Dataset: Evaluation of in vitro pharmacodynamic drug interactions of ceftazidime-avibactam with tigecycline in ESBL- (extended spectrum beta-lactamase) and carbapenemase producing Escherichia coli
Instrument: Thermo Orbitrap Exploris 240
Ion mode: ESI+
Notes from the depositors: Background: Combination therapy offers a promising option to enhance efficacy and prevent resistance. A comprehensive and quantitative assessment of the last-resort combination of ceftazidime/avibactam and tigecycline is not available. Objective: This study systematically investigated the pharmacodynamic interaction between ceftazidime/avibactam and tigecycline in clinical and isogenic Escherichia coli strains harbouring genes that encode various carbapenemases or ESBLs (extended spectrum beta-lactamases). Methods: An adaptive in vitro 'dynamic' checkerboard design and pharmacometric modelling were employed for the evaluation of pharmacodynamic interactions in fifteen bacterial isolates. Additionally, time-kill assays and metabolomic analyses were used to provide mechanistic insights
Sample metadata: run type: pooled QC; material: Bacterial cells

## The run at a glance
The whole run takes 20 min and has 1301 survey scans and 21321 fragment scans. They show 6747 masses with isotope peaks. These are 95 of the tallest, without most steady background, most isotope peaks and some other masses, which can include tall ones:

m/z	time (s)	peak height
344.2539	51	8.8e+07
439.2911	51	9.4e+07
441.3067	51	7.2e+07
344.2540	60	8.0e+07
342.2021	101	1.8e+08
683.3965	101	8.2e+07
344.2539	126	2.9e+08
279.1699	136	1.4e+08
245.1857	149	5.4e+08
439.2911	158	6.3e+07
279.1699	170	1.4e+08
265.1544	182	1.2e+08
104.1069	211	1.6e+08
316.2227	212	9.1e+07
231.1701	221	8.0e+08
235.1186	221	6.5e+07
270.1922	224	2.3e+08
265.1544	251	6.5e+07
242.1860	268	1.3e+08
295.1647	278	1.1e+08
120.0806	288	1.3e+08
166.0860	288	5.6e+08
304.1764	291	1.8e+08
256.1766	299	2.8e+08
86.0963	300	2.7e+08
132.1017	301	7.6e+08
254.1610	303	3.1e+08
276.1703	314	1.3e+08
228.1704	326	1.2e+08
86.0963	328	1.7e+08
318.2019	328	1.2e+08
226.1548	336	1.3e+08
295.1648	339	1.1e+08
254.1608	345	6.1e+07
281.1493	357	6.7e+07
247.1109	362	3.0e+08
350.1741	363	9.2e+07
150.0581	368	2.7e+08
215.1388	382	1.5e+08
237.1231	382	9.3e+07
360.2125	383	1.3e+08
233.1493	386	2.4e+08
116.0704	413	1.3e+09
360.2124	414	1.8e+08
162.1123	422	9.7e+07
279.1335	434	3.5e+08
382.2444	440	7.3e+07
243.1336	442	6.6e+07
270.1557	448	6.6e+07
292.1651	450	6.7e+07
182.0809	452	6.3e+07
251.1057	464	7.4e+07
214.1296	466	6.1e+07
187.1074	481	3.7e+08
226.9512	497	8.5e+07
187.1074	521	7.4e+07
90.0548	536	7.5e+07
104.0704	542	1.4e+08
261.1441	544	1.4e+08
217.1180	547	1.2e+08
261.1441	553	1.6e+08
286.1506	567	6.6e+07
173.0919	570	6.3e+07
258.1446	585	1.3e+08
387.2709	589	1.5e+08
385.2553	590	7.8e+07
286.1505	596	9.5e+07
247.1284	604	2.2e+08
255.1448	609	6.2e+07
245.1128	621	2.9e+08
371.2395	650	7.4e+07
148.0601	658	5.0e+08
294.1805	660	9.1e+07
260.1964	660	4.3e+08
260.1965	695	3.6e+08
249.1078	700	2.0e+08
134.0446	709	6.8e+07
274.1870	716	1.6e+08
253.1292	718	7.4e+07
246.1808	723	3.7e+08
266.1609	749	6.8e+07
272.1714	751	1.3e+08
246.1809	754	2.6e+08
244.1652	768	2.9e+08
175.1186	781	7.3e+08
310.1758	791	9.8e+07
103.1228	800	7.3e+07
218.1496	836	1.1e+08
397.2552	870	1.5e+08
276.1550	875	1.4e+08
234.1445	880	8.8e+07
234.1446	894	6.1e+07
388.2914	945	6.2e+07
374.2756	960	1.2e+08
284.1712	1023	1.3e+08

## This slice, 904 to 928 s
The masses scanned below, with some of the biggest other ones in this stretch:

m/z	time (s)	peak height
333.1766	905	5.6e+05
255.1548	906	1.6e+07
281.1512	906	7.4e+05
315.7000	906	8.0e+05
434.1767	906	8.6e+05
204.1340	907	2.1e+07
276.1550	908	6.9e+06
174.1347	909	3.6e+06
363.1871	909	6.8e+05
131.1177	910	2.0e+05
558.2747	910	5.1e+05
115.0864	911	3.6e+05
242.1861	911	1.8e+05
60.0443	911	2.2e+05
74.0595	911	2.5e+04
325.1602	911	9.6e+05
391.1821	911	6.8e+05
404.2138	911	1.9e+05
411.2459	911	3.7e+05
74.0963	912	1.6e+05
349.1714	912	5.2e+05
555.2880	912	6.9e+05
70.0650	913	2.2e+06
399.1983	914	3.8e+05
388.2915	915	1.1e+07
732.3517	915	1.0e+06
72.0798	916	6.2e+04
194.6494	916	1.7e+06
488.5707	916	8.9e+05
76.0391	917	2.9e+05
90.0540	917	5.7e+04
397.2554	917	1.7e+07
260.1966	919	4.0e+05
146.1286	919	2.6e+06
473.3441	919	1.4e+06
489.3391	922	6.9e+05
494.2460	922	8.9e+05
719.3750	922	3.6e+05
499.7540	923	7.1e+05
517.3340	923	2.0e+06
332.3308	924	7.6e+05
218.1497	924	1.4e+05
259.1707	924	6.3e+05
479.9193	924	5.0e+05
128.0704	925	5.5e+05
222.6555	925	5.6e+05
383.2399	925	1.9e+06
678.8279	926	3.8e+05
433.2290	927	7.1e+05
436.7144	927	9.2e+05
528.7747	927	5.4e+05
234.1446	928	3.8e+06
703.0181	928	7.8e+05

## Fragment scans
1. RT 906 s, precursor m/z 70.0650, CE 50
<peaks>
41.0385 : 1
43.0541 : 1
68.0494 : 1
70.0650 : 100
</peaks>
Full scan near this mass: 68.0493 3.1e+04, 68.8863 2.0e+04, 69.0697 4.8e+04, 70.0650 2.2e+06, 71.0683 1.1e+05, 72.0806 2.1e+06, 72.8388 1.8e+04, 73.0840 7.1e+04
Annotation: Composition C4H8N+; not identified further. (p = 0.99).
Peak assignments:
41.0385 = C3H5+ (loss of CH3N)
43.0541 = C3H7+ (loss of HCN)
70.0650 = C4H8N+ (precursor)

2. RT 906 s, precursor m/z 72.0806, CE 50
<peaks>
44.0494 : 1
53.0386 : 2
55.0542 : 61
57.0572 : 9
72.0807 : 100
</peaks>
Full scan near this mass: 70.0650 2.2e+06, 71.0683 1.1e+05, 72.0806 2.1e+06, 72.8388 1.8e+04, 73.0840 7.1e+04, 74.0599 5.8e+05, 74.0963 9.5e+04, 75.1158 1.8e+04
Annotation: Composition C4H10N+; not identified further. May be an in-source fragment. (p = 1.00).
Peak assignments:
55.0542 = C4H7+ (loss of NH3)
72.0807 = C4H10N+ (precursor)

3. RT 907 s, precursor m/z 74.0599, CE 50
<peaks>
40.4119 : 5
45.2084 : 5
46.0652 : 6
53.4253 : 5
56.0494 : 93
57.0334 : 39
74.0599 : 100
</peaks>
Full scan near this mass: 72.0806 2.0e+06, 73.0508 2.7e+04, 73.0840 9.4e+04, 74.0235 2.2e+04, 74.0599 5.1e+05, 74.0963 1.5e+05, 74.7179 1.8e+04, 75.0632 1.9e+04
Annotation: Ion C3H8NO+, likely [M+H]+ of C3H7NO; structure open. (p = 0.89).
Peak assignments:
46.0652 = C2H8N+ (loss of CO)
56.0494 = C3H6N+ (loss of H2O)
57.0334 = C3H5O+ (loss of NH3)
74.0599 = C3H8NO+ (precursor)
Structure candidates for C3H7NO [M+H]+, most likely first:
Aminoacetone, CC(=O)CN (39%)
Propanamide, CCC(N)=O (9%)
2-aminoprop-2-en-1-ol, C=C(N)CO (3%)
something else (49%)

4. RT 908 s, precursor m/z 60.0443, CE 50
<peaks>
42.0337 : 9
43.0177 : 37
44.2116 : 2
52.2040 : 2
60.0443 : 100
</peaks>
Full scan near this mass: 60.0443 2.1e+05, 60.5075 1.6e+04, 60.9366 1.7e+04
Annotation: Tentatively Acetamide, CC(N)=O or a related isomer (C2H5NO, [M+H]+). (p = 0.52).
Peak assignments:
42.0337 = C2H4N+ (loss of H2O)
43.0177 = C2H3O+ (loss of NH3)
60.0443 = C2H6NO+ (precursor)
Structure candidates for C2H5NO [M+H]+, most likely first:
Acetamide, CC(N)=O (48%)
something else (52%)

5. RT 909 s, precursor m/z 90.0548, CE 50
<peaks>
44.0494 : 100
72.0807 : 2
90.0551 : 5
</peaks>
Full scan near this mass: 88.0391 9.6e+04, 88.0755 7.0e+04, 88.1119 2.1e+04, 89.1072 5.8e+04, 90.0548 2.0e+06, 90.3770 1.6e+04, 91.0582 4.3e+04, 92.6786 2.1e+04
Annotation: Ion C3H8NO2+, likely [M+H]+ of C3H7NO2; structure open. (p = 0.78).
Peak assignments:
44.0494 = C2H6N+ (loss of CH2O2)
90.0551 = C3H8NO2+ (precursor)

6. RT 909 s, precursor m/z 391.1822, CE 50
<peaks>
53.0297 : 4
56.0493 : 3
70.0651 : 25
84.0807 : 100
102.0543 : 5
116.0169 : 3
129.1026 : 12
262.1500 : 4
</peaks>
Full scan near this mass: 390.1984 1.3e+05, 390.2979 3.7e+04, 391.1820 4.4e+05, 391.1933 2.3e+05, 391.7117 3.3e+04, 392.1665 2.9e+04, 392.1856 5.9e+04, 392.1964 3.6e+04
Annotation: Ion C15H27N4O8+, likely [M+H]+ of C15H26N4O8; structure open. (p = 0.98).
Peak assignments:
70.0651 = C4H8N+
84.0807 = C5H10N+
102.0543 = C4H8NO2+
129.1026 = C6H13N2O+
Structure candidates for C15H26N4O8 [M+H]+, most likely first:
Lys-Asp-Glu, NCCCCC(N)C(=O)NC(CC(=O)O)C(=O)NC(CCC(=O)O)C(=O)O (14%)
Lys-Glu-Asp, NCCCCC(N)C(=O)NC(CCC(=O)O)C(=O)NC(CC(=O)O)C(=O)O (6%)
something else (80%)

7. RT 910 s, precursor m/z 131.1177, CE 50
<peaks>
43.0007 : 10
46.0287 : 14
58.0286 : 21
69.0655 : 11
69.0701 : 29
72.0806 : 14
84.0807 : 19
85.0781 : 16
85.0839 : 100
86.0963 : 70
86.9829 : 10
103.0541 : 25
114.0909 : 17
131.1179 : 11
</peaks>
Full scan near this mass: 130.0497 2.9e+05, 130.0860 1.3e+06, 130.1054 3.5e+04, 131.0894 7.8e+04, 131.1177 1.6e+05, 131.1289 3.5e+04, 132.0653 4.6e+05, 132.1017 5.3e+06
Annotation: Composition C6H15N2O+; not identified further. (p = 1.00).
Peak assignments:
46.0287 = CH4NO+ (loss of C5H11N)
58.0286 = C2H4NO+ (loss of C4H11N)
69.0701 = C5H9+ (loss of CH6N2O)
72.0806 = C4H10N+ (loss of C2H5NO)
84.0807 = C5H10N+ (loss of CH5NO)
86.0963 = C5H12N+ (loss of CH3NO)
114.0909 = C6H12NO+ (loss of NH3)
131.1179 = C6H15N2O+ (precursor)

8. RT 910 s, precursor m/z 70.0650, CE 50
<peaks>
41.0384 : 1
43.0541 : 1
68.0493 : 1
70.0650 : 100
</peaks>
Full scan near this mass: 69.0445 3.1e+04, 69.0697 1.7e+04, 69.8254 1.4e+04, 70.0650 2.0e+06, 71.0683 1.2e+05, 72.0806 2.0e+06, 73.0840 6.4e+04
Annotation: Composition C4H8N+; not identified further. (p = 0.99).
Peak assignments:
41.0384 = C3H5+ (loss of CH3N)
43.0541 = C3H7+ (loss of HCN)
70.0650 = C4H8N+ (precursor)

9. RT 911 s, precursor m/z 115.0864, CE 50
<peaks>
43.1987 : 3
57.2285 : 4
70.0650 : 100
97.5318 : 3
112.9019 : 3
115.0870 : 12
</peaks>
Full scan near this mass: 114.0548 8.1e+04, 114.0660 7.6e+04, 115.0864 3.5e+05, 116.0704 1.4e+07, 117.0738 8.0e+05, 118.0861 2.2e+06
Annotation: Ion C5H11N2O+, likely [M+H]+ of C5H10N2O; structure open. A better scan would help confirm this. (p = 0.78).
Peak assignments:
70.0650 = C4H8N+ (loss of CH3NO)
115.0870 = C5H11N2O+ (precursor)
Structure candidates for C5H10N2O [M+H]+, most likely first:
prolinamide, NC(=O)C1CCCN1 (29%)
something else (71%)

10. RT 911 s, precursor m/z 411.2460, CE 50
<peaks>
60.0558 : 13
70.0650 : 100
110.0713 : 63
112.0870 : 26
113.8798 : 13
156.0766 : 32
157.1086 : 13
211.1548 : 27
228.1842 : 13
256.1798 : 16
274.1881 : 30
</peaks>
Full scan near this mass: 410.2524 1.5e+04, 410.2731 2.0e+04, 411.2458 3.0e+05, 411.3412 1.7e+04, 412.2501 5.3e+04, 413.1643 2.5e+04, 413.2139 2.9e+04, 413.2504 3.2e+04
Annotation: Tentatively CC(C)C(NC(=O)C(N)CCCN=C(N)N)C(=O)NC(Cc1cnc[nH]1)C(=O)O or a related isomer (C17H30N8O4, [M+H]+). (p = 0.66).
Peak assignments:
70.0650 = C4H8N+
110.0713 = C5H8N3+
112.0870 = C5H10N3+
156.0766 = C6H10N3O2+
157.1086 = C6H13N4O+
211.1548 = C10H19N4O+

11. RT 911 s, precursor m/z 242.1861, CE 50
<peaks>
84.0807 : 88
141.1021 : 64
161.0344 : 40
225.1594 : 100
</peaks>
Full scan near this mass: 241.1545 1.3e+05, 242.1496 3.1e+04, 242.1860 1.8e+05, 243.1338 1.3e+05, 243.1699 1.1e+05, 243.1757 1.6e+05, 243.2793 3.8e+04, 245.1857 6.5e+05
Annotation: Ion C12H24N3O2+, likely [M+H]+ of C12H23N3O2; structure open. (p = 0.86).
Peak assignments:
84.0807 = C5H10N+ (loss of C7H14N2O2)
141.1021 = C7H13N2O+ (loss of C5H11NO)
225.1594 = C12H21N2O2+ (loss of NH3)

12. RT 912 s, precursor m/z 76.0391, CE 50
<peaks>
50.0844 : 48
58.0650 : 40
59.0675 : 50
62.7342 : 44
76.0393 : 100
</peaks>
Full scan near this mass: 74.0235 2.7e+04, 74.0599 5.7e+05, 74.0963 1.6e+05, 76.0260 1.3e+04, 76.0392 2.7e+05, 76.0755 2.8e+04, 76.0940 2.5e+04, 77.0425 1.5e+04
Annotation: Best ion formula, uncertain: C2H6NO2+. Some main peaks are unassigned, so the spectrum may be mixed.

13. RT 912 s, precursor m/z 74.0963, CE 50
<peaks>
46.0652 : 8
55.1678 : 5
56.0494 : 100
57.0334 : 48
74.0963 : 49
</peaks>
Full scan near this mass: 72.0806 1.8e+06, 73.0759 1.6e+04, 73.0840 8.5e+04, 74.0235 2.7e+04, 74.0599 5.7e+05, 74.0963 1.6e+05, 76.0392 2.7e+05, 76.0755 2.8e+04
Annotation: Best ion formula, uncertain: C4H12N+. The spectrum may be mixed.

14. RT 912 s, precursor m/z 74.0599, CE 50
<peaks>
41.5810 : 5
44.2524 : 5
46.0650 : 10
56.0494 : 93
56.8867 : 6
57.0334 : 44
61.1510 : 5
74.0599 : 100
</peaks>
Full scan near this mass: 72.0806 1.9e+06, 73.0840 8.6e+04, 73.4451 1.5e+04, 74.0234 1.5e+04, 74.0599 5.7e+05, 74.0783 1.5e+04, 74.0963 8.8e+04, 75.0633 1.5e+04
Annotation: Composition C3H8NO+; not identified further. May be an in-source fragment. (p = 1.00).
Peak assignments:
46.0650 = C2H8N+ (loss of CO)
56.0494 = C3H6N+ (loss of H2O)
57.0334 = C3H5O+ (loss of NH3)
74.0599 = C3H8NO+ (precursor)

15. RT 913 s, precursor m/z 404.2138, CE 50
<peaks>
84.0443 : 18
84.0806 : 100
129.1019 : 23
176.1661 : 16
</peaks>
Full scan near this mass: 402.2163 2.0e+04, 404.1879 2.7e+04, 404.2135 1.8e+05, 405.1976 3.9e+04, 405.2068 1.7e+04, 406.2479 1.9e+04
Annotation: Composition C16H30N5O7+; not identified further. Another ion of the same compound would help confirm this. (p = 0.91).
Peak assignments:
84.0443 = C4H6NO+
84.0806 = C5H10N+
129.1019 = C6H13N2O+

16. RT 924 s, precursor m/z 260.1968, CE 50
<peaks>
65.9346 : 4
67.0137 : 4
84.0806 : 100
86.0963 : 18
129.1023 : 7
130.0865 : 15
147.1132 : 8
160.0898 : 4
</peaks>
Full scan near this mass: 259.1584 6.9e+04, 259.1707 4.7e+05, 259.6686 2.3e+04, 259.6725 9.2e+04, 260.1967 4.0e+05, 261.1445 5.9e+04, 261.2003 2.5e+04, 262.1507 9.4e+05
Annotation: H-Lys-Leu-OH, C12H25N3O3, [M+H]+, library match (level 2). SMILES CC(C)CC(NC(=O)C(N)CCCCN)C(=O)O Ambiguous: Lysyl-Isoleucine (CCC(C)C(NC(=O)C(N)CCCCN)C(=O)O) fits too.
Peak assignments:
84.0806 = C5H10N+ (loss of C7H16N2O3)
86.0963 = C5H12N+ (loss of C7H14N2O3)
129.1023 = C6H13N2O+ (loss of C6H13NO2)
130.0865 = C6H12NO2+ (loss of C6H14N2O)
147.1132 = C6H15N2O2+ (loss of C6H11NO)

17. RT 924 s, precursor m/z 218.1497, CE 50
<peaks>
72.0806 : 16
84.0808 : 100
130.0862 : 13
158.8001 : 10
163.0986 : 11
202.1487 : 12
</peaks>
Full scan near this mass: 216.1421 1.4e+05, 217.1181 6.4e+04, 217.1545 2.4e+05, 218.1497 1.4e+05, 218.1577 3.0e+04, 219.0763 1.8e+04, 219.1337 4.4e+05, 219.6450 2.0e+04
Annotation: Composition C9H20N3O3+; not identified further. (p = 0.97).
Peak assignments:
72.0806 = C4H10N+ (loss of C5H10N2O3)
84.0808 = C5H10N+ (loss of C4H10N2O3)
130.0862 = C6H12NO2+ (loss of C3H8N2O)

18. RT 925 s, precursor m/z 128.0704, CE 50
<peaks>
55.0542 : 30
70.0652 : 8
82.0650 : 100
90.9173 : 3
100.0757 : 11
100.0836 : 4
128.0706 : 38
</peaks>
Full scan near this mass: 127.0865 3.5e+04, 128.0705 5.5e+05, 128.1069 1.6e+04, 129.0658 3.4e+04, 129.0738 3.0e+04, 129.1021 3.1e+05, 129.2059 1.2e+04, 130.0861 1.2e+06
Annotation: Composition C6H10NO2+; not identified further. (p = 1.00).
Peak assignments:
55.0542 = C4H7+ (loss of C2H3NO2)
70.0652 = C4H8N+ (loss of C2H2O2)
82.0650 = C5H8N+ (loss of CH2O2)
100.0757 = C5H10NO+ (loss of CO)
128.0706 = C6H10NO2+ (precursor)

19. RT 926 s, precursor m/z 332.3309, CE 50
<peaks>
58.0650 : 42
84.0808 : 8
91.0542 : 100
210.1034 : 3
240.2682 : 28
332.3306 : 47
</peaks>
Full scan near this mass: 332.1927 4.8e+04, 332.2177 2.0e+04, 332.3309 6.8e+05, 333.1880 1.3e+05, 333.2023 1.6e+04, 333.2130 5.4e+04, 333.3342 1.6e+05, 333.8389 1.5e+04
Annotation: Composition C23H42N+; not identified further. (p = 1.00). Class: Benzene and substituted derivatives.
Peak assignments:
58.0650 = C3H8N+
84.0808 = C5H10N+
91.0542 = C7H7+
240.2682 = C16H34N+ (loss of C7H8)
332.3306 = C23H42N+ (precursor)

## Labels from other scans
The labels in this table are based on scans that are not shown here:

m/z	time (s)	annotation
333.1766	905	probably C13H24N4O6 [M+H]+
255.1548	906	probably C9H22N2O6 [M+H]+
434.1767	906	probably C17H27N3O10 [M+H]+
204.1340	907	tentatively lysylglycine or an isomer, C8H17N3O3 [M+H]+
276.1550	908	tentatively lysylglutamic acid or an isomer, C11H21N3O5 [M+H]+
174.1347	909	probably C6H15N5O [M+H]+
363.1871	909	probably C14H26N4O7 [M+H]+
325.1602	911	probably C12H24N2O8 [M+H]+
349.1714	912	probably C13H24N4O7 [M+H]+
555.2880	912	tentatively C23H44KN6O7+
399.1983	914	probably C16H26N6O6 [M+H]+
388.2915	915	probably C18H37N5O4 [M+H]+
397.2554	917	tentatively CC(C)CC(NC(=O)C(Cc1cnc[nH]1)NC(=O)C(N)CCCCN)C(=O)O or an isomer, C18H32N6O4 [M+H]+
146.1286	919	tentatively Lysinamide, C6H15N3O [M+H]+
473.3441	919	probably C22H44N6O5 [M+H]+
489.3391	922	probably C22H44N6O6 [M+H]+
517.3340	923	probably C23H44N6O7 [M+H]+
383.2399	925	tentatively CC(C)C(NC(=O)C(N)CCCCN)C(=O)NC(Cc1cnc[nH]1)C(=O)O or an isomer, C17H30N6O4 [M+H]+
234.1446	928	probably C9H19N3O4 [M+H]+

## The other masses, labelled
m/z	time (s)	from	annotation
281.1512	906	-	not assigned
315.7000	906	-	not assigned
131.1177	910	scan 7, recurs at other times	C6H15N2O+ (perhaps background, or a peak's tail)
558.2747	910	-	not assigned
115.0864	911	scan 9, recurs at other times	probably C5H10N2O [M+H]+ (perhaps background, or a peak's tail)
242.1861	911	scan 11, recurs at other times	probably C12H23N3O2 [M+H]+ (perhaps background, or a peak's tail)
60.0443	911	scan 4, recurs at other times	tentatively Acetamide or an isomer, C2H5NO [M+H]+ (perhaps background, or a peak's tail)
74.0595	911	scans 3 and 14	probably C3H7NO [M+H]+
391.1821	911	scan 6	probably C15H26N4O8 [M+H]+
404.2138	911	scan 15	probably C16H30N5O7+
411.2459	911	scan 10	tentatively CC(C)C(NC(=O)C(N)CCCN=C(N)N)C(=O)NC(Cc1cnc[nH]1)C(=O)O or an isomer, C17H30N8O4 [M+H]+
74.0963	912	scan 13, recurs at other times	tentatively C4H12N+ (the spectrum may be mixed) (perhaps background, or a peak's tail)
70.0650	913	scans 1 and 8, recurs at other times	C4H8N+ (perhaps background, or a peak's tail)
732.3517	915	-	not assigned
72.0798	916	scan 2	C4H10N+
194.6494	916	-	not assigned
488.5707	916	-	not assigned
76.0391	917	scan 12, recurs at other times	tentatively C2H6NO2+ (the spectrum may be mixed) (perhaps background, or a peak's tail)
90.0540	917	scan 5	probably C3H7NO2 [M+H]+
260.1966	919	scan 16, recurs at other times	putatively H-Lys-Leu-OH or an isomer, C12H25N3O3 [M+H]+ (perhaps background, or a peak's tail)
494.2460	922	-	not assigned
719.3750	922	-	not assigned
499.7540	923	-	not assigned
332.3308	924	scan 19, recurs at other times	C23H42N+ (perhaps background, or a peak's tail)
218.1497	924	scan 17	C9H20N3O3+
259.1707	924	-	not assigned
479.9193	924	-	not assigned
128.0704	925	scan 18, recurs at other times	C6H10NO2+ (perhaps background, or a peak's tail)
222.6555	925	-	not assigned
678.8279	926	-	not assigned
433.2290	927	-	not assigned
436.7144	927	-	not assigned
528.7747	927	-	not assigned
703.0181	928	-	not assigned